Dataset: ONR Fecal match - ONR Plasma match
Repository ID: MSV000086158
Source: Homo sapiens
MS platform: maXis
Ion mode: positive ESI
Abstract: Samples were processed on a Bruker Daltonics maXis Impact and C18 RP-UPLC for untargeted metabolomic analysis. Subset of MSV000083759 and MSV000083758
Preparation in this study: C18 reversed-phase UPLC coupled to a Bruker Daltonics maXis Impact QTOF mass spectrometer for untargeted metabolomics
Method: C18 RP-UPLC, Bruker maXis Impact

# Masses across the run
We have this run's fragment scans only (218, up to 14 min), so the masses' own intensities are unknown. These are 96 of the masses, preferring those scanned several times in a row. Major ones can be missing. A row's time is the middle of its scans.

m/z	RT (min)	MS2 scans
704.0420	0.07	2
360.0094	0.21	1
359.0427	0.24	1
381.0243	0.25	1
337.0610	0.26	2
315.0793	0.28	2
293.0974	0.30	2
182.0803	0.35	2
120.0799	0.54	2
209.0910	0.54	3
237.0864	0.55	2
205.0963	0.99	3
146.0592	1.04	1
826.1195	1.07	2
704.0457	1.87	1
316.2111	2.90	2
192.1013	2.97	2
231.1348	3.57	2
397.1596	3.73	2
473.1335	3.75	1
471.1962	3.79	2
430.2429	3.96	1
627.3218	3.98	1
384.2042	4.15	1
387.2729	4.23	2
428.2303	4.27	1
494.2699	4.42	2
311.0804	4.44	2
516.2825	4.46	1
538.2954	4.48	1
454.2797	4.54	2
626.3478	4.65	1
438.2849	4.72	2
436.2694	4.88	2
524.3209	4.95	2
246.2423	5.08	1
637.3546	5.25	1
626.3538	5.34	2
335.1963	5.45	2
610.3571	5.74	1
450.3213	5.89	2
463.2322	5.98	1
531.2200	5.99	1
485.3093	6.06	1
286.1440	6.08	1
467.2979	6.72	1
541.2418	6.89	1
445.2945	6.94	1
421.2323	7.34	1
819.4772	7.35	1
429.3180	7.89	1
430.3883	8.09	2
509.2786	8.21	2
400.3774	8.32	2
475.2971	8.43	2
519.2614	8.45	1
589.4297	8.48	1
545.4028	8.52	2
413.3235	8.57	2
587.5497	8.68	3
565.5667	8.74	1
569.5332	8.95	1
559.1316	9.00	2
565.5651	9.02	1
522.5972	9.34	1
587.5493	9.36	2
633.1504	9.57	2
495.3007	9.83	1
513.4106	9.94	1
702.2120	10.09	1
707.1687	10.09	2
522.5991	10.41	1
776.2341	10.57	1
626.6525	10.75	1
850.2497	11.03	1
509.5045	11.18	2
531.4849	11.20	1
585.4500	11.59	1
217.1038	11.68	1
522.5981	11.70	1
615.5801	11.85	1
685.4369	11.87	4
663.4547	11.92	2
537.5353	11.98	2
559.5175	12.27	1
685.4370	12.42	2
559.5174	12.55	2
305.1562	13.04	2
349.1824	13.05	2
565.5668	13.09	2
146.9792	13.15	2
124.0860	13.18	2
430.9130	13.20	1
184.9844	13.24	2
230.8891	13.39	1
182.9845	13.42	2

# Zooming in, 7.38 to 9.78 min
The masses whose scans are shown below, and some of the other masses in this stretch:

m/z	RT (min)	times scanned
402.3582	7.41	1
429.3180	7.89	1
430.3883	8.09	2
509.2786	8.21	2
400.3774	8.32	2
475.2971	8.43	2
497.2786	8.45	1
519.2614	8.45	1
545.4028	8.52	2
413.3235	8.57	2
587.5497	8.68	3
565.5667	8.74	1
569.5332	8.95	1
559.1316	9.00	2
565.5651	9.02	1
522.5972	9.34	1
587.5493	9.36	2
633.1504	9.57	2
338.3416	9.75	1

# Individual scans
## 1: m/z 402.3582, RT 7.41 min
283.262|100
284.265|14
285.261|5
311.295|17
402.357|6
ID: Tentatively 2-hexadecanoyloxyethyl-bis(2-hydroxyethyl)-methylazanium, CCCCCCCCCCCCCCCC(=O)OCC[N+](C)(CCO)CCO or a related isomer (C23H48NO4, [M]+). (p = 0.70).
Fragment ions:
  283.262: C18H35O2+
  402.357: C23H48NO4+ precursor

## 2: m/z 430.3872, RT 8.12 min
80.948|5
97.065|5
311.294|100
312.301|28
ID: The ion is C25H52NO4+. A better scan would help confirm this. (p = 0.92).
Ranked candidates for C25H52NO4 [M]+:
  bis(2-hydroxyethyl)-methyl-(2-octadecanoyloxyethyl)azanium, CCCCCCCCCCCCCCCCCC(=O)OCC[N+](C)(CCO)CCO 0.32
  something else 0.68
Fragment ions:
  97.065: C6H9O+
  311.294: C20H39O2+

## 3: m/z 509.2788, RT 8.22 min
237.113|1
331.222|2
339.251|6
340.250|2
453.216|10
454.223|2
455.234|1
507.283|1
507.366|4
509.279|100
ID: C29H43NaO4P+; most likely C29H43O4P as [M+Na]+. No structure assigned. This ion alone may not settle the call. (p = 0.85).
Fragment ions:
  453.216: C25H35NaO4P+ (C4H8 lost)
  454.223: C25H36NaO4P+•
  509.279: C29H43NaO4P+ precursor

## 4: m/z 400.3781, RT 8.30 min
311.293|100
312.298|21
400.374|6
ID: Ion formula probably C24H50NO3+. (p = 0.86).
Ranked candidates for C24H50NO3 [M]+:
  2-hydroxyethyl-dimethyl-(2-octadecanoyloxyethyl)azanium, CCCCCCCCCCCCCCCCCC(=O)OCC[N+](C)(C)CCO 0.45
  something else 0.55
Fragment ions:
  311.293: C20H39O2+ (C4H11NO lost)
  400.374: C24H50NO3+ precursor

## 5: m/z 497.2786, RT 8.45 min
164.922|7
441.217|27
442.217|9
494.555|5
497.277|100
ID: C28H43NaO4P+; most likely C28H43O4P as [M+Na]+. No structure assigned. (p = 0.84). Class: Organic phosphoric acids and derivatives. This ion alone may not settle the call.
Fragment ions:
  441.217: C24H35NaO4P+ (C4H8 lost)
  497.277: C28H43NaO4P+ precursor

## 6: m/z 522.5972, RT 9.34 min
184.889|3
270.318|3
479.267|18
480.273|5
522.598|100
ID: Ion formula probably C36H76N+. A better scan would help confirm this.

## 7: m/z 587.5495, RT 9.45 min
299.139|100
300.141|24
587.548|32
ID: Ion formula probably C36H72N2NaO2+. This ion alone may not settle the call.

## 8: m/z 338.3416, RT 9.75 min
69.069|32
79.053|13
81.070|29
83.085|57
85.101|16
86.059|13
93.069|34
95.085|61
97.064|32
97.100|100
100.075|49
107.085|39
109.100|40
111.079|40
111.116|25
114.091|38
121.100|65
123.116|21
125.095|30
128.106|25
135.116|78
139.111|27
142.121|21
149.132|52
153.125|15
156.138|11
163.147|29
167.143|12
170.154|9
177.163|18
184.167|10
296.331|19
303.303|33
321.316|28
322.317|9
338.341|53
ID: C22H44NO+; most likely C22H43NO as [M+H]+. No structure assigned. (p = 0.96). Class: Fatty Acyls.
Fragment ions:
  69.069: C5H9+
  79.053: C6H7+
  81.070: C6H9+
  83.085: C6H11+
  85.101: C6H13+
  86.059: C4H8NO+
  93.069: C7H9+
  95.085: C7H11+
  97.064: C6H9O+
  97.100: C7H13+
  100.075: C5H10NO+
  107.085: C8H11+
  109.100: C8H13+
  111.079: C7H11O+
  111.116: C8H15+
  114.091: C6H12NO+
  121.100: C9H13+
  123.116: C9H15+
  125.095: C8H13O+
  128.106: C7H14NO+
  135.116: C10H15+
  139.111: C9H15O+
  142.121: C8H16NO+
  149.132: C11H17+
  153.125: C10H17O+
  156.138: C9H18NO+
  163.147: C12H19+
  170.154: C10H20NO+
  177.163: C13H21+
  184.167: C11H22NO+
  296.331: C20H42N+ (C2H2O lost)
  303.303: C22H39+ (H2O + NH3 lost)
  338.341: C22H44NO+ precursor

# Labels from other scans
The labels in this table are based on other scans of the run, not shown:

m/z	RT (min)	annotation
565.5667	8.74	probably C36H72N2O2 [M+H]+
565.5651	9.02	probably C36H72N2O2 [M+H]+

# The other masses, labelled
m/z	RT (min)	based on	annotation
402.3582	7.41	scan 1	tentatively 2-hexadecanoyloxyethyl-bis(2-hydroxyethyl)-methylazanium or an isomer, C23H48NO4 [M]+, usually a lab contaminant
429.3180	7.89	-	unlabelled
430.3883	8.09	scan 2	probably C25H52NO4+
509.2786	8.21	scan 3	probably C29H43O4P [M+Na]+
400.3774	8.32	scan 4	tentatively C24H50NO3+
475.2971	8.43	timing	probably [M+H]+ of the molecule that gives 497.2786 (C28H43O4P)
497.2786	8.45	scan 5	probably C28H43O4P [M+Na]+
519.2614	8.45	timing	probably [M+2Na-H]+ of the molecule that gives 497.2786 (C28H43O4P)
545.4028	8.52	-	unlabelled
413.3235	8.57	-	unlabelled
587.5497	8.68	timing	probably [M+Na]+ of the molecule that gives 565.5667 (C36H72N2O2)
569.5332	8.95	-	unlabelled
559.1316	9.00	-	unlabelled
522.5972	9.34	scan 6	tentatively C36H76N+
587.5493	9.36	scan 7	tentatively C36H72N2NaO2+
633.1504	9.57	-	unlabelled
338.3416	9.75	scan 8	probably C22H43NO [M+H]+

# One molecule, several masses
- At 8.45 min, 3 masses probably come from one molecule, C28H43O4P: 497.2786 [M+Na]+, 475.2971 [M+H]+ and 519.2614 [M+2Na-H]+.
- At 8.74 min, 2 masses probably come from one molecule, C36H72N2O2: 565.5667 [M+H]+ and 587.5497 [M+Na]+.